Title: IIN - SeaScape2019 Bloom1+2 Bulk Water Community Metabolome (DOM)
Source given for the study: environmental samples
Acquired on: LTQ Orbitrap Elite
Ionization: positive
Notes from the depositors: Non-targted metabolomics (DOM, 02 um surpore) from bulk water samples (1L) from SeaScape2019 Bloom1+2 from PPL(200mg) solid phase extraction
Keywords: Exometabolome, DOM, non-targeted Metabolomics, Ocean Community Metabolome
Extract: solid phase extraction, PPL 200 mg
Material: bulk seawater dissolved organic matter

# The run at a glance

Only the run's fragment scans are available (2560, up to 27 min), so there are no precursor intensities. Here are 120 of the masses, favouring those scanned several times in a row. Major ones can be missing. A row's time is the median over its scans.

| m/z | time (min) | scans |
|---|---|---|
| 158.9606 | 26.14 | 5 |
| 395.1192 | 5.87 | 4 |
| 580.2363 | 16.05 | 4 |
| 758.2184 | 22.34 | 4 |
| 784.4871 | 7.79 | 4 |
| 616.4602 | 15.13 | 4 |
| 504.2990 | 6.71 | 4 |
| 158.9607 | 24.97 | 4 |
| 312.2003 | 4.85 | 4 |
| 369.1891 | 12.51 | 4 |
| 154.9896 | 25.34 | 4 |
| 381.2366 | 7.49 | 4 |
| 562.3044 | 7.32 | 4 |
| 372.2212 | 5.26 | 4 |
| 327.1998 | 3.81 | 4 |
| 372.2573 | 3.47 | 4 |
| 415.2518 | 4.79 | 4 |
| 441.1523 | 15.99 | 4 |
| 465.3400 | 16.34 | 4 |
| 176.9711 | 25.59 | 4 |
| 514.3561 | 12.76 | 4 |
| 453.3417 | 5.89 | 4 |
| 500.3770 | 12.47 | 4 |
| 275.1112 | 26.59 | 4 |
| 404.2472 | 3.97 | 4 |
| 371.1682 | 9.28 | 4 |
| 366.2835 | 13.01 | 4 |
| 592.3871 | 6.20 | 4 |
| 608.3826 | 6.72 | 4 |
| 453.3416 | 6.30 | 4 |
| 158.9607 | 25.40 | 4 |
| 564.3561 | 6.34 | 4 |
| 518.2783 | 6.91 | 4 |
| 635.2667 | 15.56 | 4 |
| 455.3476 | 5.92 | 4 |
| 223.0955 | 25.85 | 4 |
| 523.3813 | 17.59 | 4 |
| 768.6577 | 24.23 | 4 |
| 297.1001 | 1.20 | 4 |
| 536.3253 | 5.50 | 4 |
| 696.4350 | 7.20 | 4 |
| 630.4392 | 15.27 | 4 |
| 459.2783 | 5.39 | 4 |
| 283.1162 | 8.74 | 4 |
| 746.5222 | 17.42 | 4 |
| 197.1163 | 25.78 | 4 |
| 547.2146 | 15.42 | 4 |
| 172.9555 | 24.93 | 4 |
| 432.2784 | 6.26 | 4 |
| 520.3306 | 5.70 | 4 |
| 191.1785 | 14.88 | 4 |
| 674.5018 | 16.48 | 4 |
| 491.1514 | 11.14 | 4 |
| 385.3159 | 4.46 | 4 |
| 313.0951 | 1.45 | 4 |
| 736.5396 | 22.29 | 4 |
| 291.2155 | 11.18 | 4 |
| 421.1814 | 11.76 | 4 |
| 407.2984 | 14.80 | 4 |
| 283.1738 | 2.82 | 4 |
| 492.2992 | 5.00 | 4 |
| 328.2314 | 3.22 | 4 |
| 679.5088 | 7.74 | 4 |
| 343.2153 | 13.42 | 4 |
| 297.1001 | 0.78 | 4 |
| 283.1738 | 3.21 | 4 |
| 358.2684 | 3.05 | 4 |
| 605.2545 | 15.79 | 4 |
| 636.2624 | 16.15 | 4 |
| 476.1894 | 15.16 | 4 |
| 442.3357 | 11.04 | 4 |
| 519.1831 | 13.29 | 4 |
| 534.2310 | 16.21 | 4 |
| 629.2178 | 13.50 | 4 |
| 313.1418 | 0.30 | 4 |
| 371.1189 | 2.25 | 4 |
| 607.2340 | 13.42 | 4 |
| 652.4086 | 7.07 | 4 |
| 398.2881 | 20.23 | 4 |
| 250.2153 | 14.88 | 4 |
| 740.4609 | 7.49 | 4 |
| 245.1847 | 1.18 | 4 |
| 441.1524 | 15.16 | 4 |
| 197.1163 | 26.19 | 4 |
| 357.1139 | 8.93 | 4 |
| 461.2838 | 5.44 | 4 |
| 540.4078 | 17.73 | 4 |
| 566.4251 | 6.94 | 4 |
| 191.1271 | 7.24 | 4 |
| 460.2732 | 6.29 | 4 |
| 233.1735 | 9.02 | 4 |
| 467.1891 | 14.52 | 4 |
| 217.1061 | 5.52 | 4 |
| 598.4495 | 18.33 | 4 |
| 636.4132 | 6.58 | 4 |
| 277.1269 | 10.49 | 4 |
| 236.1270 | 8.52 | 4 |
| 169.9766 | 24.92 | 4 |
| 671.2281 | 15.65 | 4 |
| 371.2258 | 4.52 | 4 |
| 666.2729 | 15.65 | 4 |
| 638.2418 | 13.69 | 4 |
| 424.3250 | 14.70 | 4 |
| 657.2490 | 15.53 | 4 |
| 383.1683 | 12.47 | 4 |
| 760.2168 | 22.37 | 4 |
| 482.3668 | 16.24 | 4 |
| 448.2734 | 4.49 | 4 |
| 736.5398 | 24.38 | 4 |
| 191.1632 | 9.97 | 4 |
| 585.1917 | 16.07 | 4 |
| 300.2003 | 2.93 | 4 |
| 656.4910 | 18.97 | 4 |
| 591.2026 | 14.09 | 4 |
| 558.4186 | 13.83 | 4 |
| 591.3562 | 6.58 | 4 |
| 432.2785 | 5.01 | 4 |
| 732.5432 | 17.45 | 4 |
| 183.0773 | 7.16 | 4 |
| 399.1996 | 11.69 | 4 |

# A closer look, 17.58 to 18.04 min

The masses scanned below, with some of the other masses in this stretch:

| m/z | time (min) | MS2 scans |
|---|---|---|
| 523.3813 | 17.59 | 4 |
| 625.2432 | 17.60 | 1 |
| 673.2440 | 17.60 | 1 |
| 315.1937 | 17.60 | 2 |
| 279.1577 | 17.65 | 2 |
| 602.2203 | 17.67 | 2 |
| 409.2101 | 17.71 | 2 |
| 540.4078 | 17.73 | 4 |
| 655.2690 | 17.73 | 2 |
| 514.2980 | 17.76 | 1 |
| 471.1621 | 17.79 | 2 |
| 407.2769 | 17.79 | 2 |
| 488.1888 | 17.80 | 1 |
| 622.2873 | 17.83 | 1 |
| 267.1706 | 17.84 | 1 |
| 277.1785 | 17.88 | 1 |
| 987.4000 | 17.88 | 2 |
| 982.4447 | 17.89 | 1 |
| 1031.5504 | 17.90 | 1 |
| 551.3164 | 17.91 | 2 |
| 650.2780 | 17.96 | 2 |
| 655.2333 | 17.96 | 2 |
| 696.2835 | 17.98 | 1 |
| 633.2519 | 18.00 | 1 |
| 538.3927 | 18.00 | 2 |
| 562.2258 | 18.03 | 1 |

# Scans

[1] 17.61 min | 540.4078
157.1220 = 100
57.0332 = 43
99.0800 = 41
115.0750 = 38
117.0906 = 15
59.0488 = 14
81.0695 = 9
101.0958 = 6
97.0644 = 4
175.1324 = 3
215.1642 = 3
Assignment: Ion C27H58NO9+, likely [M+NH4]+ of C27H54O9; structure open. (p = 0.89). Likely class: Organooxygen compounds.
Possible structures for C27H54O9 [M+NH4]+ (probability): C=CCOCC(C)OCC(C)OCC(C)OCC(C)OCC(C)OCC(C)OCC(C)OCC(C)O (in silico): 19%; C=CCOC(C)COC(C)COC(C)COC(C)COC(C)COC(C)COC(C)COC(C)CO (in silico): 3%; something else: 78%
Annotated peaks: m/z 57.0332 C3H5O+; m/z 59.0488 C3H7O+; m/z 81.0695 C6H9+; m/z 97.0644 C6H9O+; m/z 99.0800 C6H11O+; m/z 101.0958 C6H13O+; m/z 115.0750 C6H11O2+; m/z 117.0906 C6H13O2+; m/z 157.1220 C9H17O2+

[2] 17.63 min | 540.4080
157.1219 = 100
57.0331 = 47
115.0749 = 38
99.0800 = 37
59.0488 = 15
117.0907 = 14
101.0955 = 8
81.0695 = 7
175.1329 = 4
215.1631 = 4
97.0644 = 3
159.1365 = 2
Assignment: Ion C27H58NO9+, likely [M+NH4]+ of C27H54O9; structure open. (p = 0.89). Likely class: Organooxygen compounds.
Possible structures for C27H54O9 [M+NH4]+ (probability): C=CCOCC(C)OCC(C)OCC(C)OCC(C)OCC(C)OCC(C)OCC(C)OCC(C)O (in silico): 19%; C=CCOC(C)COC(C)COC(C)COC(C)COC(C)COC(C)COC(C)COC(C)CO (in silico): 3%; something else: 78%
Annotated peaks: m/z 57.0331 C3H5O+; m/z 59.0488 C3H7O+; m/z 81.0695 C6H9+; m/z 99.0800 C6H11O+; m/z 101.0955 C6H13O+; m/z 115.0749 C6H11O2+; m/z 117.0907 C6H13O2+; m/z 157.1219 C9H17O2+; m/z 175.1329 C9H19O3+

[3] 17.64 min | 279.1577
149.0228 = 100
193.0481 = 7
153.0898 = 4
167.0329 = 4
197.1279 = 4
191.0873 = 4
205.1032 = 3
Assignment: Ion C16H23O4+, likely [M+H]+ of C16H22O4; structure open. (p = 0.97). Likely class: Benzene and substituted derivatives.
Annotated peaks: m/z 149.0228 C8H5O3+; m/z 153.0898 C9H13O2+; m/z 167.0329 C8H7O4+; m/z 193.0481 C10H9O4+ (loss of C6H14)

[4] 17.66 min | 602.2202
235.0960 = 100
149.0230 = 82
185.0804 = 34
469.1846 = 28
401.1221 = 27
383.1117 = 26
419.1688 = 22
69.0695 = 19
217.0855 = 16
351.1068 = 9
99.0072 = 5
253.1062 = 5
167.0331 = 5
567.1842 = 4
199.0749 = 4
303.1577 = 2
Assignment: Ion C30H36NO12+, likely [M+NH4]+ of C30H32O12; structure open. (p = 0.99). Likely class: Carboxylic acids and derivatives.
Possible structures for C30H32O12 [M+NH4]+ (probability): CC(C)(COC(=O)C=CC(=O)O)COC(=O)c1ccc(C(=O)OCC(C)(C)COC(=O)c2ccc(C(=O)O)cc2)cc1 (in silico): 12%; something else: 88%
Annotated peaks: m/z 69.0695 C5H9+; m/z 99.0072 C4H3O3+; m/z 149.0230 C8H5O3+; m/z 167.0331 C8H7O4+; m/z 185.0804 C9H13O4+; m/z 217.0855 C13H13O3+; m/z 235.0960 C13H15O4+; m/z 253.1062 C13H17O5+; m/z 351.1068 C17H19O8+; m/z 383.1117 C21H19O7+; m/z 401.1221 C21H21O8+; m/z 419.1688 C22H27O8+; m/z 469.1846 C26H29O8+

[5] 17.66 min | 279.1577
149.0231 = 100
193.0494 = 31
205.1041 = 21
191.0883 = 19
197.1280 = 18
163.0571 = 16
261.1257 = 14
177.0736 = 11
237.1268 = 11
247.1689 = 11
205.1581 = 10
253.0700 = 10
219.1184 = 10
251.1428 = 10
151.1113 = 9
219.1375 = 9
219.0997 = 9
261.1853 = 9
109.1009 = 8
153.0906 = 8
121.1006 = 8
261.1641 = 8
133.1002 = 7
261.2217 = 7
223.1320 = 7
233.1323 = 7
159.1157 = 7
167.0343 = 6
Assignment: The ion is C16H23O4+. (p = 0.99). Likely class: Benzene and substituted derivatives.
Possible structures for C16H22O4 [M+H]+ (probability): Octyl hydrogen phthalate, CCCCCCCCOC(=O)c1ccccc1C(=O)O: 10%; 2-Methyl butyl propyl phthalate, CCCOC(=O)c1ccccc1C(=O)OCC(C)CC: 5%; Diisobutyl phthalate, CC(C)COC(=O)c1ccccc1C(=O)OCC(C)C: 4%; something else: 81%
Annotated peaks: m/z 109.1009 C8H13+; m/z 121.1006 C9H13+; m/z 133.1002 C10H13+; m/z 149.0231 C8H5O3+; m/z 151.1113 C10H15O+; m/z 153.0906 C9H13O2+; m/z 159.1157 C12H15+; m/z 167.0343 C8H7O4+; m/z 193.0494 C10H9O4+ (loss of C6H14); m/z 205.1581 C14H21O+ (loss of C2H2O3); m/z 219.1375 C14H19O2+ (loss of C2H4O2); m/z 223.1320 C13H19O3+ (loss of C3H4O)

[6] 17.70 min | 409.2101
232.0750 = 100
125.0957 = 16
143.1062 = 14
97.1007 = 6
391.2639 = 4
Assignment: Ion C24H29N2O4+, likely [M+NH4]+ of C24H25NO4; structure open. (p = 0.95). Likely class: Benzene and substituted derivatives.
Annotated peaks: m/z 97.1007 C7H13+; m/z 125.0957 C8H13O+; m/z 143.1062 C8H15O2+; m/z 232.0750 C16H10NO+

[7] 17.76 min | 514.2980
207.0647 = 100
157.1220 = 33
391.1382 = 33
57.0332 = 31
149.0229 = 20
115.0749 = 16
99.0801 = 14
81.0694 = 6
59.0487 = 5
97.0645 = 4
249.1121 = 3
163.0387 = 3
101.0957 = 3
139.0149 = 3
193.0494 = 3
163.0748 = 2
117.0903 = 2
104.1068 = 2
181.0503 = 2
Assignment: Low-mass fragments fit 157.1220 C9H17O2+, 115.0749 C6H11O2+, 99.0801 C6H11O+, 81.0694 C6H9+, 59.0487 C3H7O+, 57.0332 C3H5O+.

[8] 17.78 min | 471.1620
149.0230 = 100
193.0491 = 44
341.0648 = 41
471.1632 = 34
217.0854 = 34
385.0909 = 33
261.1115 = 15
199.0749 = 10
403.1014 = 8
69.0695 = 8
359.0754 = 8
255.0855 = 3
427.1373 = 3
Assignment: Tentative composition C25H27O9+. Another ion of the same compound would help confirm this. (p = 0.88).
Annotated peaks: m/z 69.0695 C5H9+; m/z 149.0230 C8H5O3+; m/z 193.0491 C10H9O4+; m/z 199.0749 C13H11O2+; m/z 217.0854 C13H13O3+; m/z 261.1115 C15H17O4+; m/z 341.0648 C18H13O7+; m/z 359.0754 C18H15O8+; m/z 385.0909 C20H17O8+ (loss of C5H10O); m/z 403.1014 C20H19O9+ (loss of C5H8); m/z 471.1632 precursor

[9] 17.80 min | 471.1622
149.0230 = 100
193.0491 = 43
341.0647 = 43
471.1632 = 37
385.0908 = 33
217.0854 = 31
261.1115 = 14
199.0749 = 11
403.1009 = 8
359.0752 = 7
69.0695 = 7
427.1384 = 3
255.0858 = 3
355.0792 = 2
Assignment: Formula candidates: C25H27O9+, score 0.90. Under C25H27O9+: peaks explained: 403.1009 C20H19O9+, 385.0908 C20H17O8+, 359.0752 C18H15O8+, 341.0647 C18H13O7+, 261.1115 C15H17O4+, 217.0854 C13H13O3+, 199.0749 C13H11O2+, 193.0491 C10H9O4+, 149.0230 C8H5O3+, 69.0695 C5H9+.

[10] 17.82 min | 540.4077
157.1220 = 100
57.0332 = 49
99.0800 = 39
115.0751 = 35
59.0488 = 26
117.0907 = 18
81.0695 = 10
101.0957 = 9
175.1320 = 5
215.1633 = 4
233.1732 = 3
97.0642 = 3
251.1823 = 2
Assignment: Ion C27H58NO9+, likely [M+NH4]+ of C27H54O9; structure open. (p = 0.89). Likely class: Organooxygen compounds.
Possible structures for C27H54O9 [M+NH4]+ (probability): C=CCOCC(C)OCC(C)OCC(C)OCC(C)OCC(C)OCC(C)OCC(C)OCC(C)O (in silico): 19%; C=CCOC(C)COC(C)COC(C)COC(C)COC(C)COC(C)COC(C)COC(C)CO (in silico): 3%; something else: 78%
Annotated peaks: m/z 57.0332 C3H5O+; m/z 59.0488 C3H7O+; m/z 81.0695 C6H9+; m/z 99.0800 C6H11O+; m/z 101.0957 C6H13O+; m/z 115.0751 C6H11O2+; m/z 117.0907 C6H13O2+; m/z 157.1220 C9H17O2+; m/z 175.1320 C9H19O3+

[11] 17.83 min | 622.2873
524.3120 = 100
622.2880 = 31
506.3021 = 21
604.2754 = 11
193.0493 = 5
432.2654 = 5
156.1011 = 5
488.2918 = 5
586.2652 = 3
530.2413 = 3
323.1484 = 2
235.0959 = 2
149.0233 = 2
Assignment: C36H43F2NO4P+ fits the precursor's mass; [M+H]+ of C36H42F2NO4P. Structure not assigned.
Annotated peaks: m/z 524.3120 C36H40F2N+ (loss of H3PO4); m/z 604.2754 C36H41F2NO3P+ (loss of H2O); m/z 622.2880 precursor

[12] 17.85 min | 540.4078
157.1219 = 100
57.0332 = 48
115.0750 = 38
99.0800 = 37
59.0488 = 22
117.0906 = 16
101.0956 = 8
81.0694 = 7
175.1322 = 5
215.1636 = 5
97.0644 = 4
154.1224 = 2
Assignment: Ion C27H58NO9+, likely [M+NH4]+ of C27H54O9; structure open. (p = 0.89). Likely class: Organooxygen compounds.
Possible structures for C27H54O9 [M+NH4]+ (probability): C=CCOCC(C)OCC(C)OCC(C)OCC(C)OCC(C)OCC(C)OCC(C)OCC(C)O (in silico): 19%; C=CCOC(C)COC(C)COC(C)COC(C)COC(C)COC(C)COC(C)COC(C)CO (in silico): 3%; something else: 78%
Annotated peaks: m/z 57.0332 C3H5O+; m/z 59.0488 C3H7O+; m/z 81.0694 C6H9+; m/z 99.0800 C6H11O+; m/z 101.0956 C6H13O+; m/z 115.0750 C6H11O2+; m/z 117.0906 C6H13O2+; m/z 157.1219 C9H17O2+; m/z 175.1322 C9H19O3+; m/z 215.1636 C12H23O3+

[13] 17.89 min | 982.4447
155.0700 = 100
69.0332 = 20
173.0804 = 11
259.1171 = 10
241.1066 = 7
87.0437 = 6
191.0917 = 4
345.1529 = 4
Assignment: Ion C44H72NO23+, likely [M+NH4]+ of C44H68O23; structure open. (p = 0.86).
Possible structures for C44H68O23 [M+NH4]+ (probability): CC(O)CC(=O)OC(C)CC(=O)OC(C)CC(=O)OC(C)CC(=O)OC(C)CC(=O)OC(C)CC(=O)OC(C)CC(=O)OC(C)CC(=O)OC(C)CC(=O)OC(C)CC(=O)OC(C)CC(=O)O (in silico): 20%; something else: 80%
Annotated peaks: m/z 69.0332 C4H5O+; m/z 87.0437 C4H7O2+; m/z 155.0700 C8H11O3+; m/z 173.0804 C8H13O4+; m/z 241.1066 C12H17O5+; m/z 259.1171 C12H19O6+

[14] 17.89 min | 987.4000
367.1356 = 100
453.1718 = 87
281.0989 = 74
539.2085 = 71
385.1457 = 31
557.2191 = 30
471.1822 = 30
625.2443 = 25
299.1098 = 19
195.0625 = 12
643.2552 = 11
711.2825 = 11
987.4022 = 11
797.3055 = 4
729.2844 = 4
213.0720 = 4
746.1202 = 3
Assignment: Comes out with scan 13, and the two masses fit one molecule, C44H68O23, as [M+NH4]+ there and [M+Na]+ here. So this ion is probably C44H68NaO23+.
Possible structures for C44H68O23 [M+Na]+ (probability): CC(O)CC(=O)OC(C)CC(=O)OC(C)CC(=O)OC(C)CC(=O)OC(C)CC(=O)OC(C)CC(=O)OC(C)CC(=O)OC(C)CC(=O)OC(C)CC(=O)OC(C)CC(=O)OC(C)CC(=O)O (in silico): 22%; something else: 78%
Annotated peaks: m/z 195.0625 C8H12NaO4+; m/z 281.0989 C12H18NaO6+; m/z 299.1098 C12H20NaO7+; m/z 367.1356 C16H24NaO8+; m/z 385.1457 C16H26NaO9+; m/z 453.1718 C20H30NaO10+; m/z 471.1822 C20H32NaO11+; m/z 557.2191 C24H38NaO13+; m/z 625.2443 C28H42NaO14+; m/z 643.2552 C28H44NaO15+; m/z 987.4022 precursor

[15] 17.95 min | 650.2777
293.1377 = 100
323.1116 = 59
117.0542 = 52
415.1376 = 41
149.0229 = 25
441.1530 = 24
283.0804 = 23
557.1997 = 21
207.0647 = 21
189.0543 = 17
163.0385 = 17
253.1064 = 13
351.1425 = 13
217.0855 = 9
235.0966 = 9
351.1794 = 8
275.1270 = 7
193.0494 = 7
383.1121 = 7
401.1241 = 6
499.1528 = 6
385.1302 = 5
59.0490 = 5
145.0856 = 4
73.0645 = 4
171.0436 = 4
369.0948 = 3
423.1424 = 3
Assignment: Ion C32H44NO13+, likely [M+NH4]+ of C32H40O13; structure open. (p = 0.82).
Annotated peaks: m/z 59.0490 C3H7O+; m/z 73.0645 C4H9O+; m/z 117.0542 C5H9O3+; m/z 145.0856 C7H13O3+; m/z 149.0229 C8H5O3+; m/z 163.0385 C9H7O3+; m/z 189.0543 C11H9O3+; m/z 193.0494 C10H9O4+; m/z 207.0647 C11H11O4+; m/z 217.0855 C13H13O3+; m/z 235.0966 C13H15O4+; m/z 253.1064 C13H17O5+; m/z 275.1270 C16H19O4+; m/z 283.0804 C13H15O7+; m/z 293.1377 C16H21O5+; m/z 323.1116 C16H19O7+; m/z 351.1425 C18H23O7+; m/z 351.1794 C19H27O6+; m/z 383.1121 C21H19O7+; m/z 415.1376 C22H23O8+; m/z 441.1530 C24H25O8+; m/z 557.1997 C29H33O11+

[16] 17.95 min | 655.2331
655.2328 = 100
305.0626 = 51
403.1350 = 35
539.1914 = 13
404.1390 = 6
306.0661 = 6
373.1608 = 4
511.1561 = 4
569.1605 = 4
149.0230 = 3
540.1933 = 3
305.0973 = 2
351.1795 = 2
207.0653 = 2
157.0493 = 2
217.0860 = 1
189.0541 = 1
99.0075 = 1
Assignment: Elutes with scan 15, and together they fit one molecule, C32H40O13, as [M+NH4]+ there and [M+Na]+ here. That would make the ion C32H40NaO13+.
Annotated peaks: m/z 149.0230 C8H5O3+; m/z 207.0653 C11H11O4+; m/z 305.0626 C13H14NaO7+; m/z 351.1795 C19H27O6+; m/z 373.1608 C19H26NaO6+; m/z 403.1350 C19H24NaO8+; m/z 511.1561 C25H28NaO10+; m/z 539.1914 C29H31O10+; m/z 569.1605 C27H30NaO12+ (loss of C5H10O); m/z 655.2328 precursor

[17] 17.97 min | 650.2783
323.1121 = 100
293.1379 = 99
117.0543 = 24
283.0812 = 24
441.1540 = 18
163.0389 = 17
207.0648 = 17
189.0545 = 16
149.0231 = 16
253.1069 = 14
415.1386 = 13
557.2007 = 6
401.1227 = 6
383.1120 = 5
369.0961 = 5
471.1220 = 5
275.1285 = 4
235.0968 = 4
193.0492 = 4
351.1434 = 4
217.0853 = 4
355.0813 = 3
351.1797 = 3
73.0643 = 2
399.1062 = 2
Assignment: Ion C32H44NO13+, likely [M+NH4]+ of C32H40O13; structure open. (p = 0.82).
Annotated peaks: m/z 117.0543 C5H9O3+; m/z 149.0231 C8H5O3+; m/z 163.0389 C9H7O3+; m/z 189.0545 C11H9O3+; m/z 193.0492 C10H9O4+; m/z 207.0648 C11H11O4+; m/z 235.0968 C13H15O4+; m/z 253.1069 C13H17O5+; m/z 283.0812 C13H15O7+; m/z 293.1379 C16H21O5+; m/z 323.1121 C16H19O7+; m/z 369.0961 C20H17O7+; m/z 383.1120 C21H19O7+; m/z 401.1227 C21H21O8+; m/z 415.1386 C22H23O8+; m/z 441.1540 C24H25O8+; m/z 557.2007 C29H33O11+

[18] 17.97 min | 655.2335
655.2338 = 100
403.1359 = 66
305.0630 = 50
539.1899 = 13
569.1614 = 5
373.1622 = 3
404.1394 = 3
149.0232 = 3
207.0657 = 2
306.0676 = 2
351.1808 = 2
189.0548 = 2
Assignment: Comes out with scan 15, and the two masses fit one molecule, C32H40O13, as [M+NH4]+ there and [M+Na]+ here. That would make the ion C32H40NaO13+.
Annotated peaks: m/z 305.0630 C13H14NaO7+; m/z 403.1359 C19H24NaO8+; m/z 539.1899 C29H31O10+; m/z 569.1614 C27H30NaO12+ (loss of C5H10O); m/z 655.2338 precursor

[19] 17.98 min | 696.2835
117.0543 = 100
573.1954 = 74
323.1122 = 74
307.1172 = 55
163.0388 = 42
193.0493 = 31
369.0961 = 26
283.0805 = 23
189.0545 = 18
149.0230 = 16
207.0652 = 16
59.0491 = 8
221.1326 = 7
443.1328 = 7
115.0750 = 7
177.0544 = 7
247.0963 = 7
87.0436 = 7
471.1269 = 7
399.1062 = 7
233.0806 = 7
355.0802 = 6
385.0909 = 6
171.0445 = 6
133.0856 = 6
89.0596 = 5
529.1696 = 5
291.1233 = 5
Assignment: Low-mass fragments fit 133.0856 C6H13O3+, 117.0543 C5H9O3+, 115.0750 C6H11O2+, 89.0596 C4H9O2+, 87.0436 C4H7O2+, 59.0491 C3H7O+.

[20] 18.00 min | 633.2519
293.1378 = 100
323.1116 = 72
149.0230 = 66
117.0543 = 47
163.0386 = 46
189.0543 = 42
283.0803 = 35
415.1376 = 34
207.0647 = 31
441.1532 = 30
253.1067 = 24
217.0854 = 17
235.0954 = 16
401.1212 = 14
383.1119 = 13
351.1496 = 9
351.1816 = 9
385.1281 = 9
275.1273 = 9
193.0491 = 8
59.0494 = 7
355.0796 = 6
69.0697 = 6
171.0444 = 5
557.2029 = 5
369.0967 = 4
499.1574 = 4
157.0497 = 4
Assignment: Comes out with scan 15, and the two masses fit one molecule, C32H40O13, as [M+NH4]+ there and [M+H]+ here. That would make the ion C32H41O13+.
Annotated peaks: m/z 59.0494 C3H7O+; m/z 69.0697 C5H9+; m/z 117.0543 C5H9O3+; m/z 149.0230 C8H5O3+; m/z 163.0386 C9H7O3+; m/z 171.0444 C11H7O2+; m/z 189.0543 C11H9O3+; m/z 193.0491 C10H9O4+; m/z 207.0647 C11H11O4+; m/z 217.0854 C13H13O3+; m/z 235.0954 C13H15O4+; m/z 253.1067 C13H17O5+; m/z 275.1273 C16H19O4+; m/z 283.0803 C13H15O7+; m/z 293.1378 C16H21O5+; m/z 323.1116 C16H19O7+; m/z 355.0796 C19H15O7+; m/z 369.0967 C20H17O7+; m/z 383.1119 C21H19O7+; m/z 385.1281 C21H21O7+; m/z 401.1212 C21H21O8+; m/z 415.1376 C22H23O8+; m/z 441.1532 C24H25O8+; m/z 499.1574 C26H27O10+

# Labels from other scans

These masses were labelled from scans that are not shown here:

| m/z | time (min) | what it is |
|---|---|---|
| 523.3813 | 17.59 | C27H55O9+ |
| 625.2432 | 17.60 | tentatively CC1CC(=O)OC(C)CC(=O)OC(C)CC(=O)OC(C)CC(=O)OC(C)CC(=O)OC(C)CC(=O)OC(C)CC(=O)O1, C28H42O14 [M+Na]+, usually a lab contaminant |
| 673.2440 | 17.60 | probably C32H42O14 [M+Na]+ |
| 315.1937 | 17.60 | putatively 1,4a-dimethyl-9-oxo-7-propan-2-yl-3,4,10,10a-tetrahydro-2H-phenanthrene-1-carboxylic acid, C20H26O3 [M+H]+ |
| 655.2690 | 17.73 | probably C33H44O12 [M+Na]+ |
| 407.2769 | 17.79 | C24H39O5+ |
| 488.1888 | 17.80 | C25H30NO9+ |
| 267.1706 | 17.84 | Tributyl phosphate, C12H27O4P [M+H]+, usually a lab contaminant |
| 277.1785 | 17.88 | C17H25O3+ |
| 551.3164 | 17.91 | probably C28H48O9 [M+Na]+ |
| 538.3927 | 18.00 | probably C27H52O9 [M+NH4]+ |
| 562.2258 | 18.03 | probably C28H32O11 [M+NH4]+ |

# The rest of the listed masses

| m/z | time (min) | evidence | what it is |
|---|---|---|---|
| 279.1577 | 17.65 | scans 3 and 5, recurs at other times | probably C16H22O4 [M+H]+ (perhaps background, or a peak's tail) |
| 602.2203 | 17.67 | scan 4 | probably C30H32O12 [M+NH4]+ |
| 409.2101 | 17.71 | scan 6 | probably C24H25NO4 [M+NH4]+ |
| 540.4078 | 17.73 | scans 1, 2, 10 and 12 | probably C27H54O9 [M+NH4]+ |
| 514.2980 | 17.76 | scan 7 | unlabelled |
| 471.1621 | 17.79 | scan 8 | tentatively C25H27O9+ |
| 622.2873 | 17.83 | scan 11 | probably C36H42F2NO4P [M+H]+ |
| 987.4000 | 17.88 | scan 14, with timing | probably [M+Na]+ of the molecule that gives 982.4447 (C44H68O23) |
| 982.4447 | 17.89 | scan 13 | probably C44H68O23 [M+NH4]+ |
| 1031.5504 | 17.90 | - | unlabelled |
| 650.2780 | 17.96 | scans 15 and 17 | probably C32H40O13 [M+NH4]+ |
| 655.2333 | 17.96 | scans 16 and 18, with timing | probably [M+Na]+ of the molecule that gives 650.2780 (C32H40O13) |
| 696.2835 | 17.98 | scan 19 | unlabelled |
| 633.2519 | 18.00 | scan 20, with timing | probably [M+H]+ of the molecule that gives 650.2780 (C32H40O13) |

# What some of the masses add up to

- At 17.89 min, 2 masses probably come from one molecule, C44H68O23: 982.4447 [M+NH4]+ and 987.4000 [M+Na]+.
- At 17.96 min, 3 masses probably come from one molecule, C32H40O13: 650.2780 [M+NH4]+, 633.2519 [M+H]+ and 655.2333 [M+Na]+.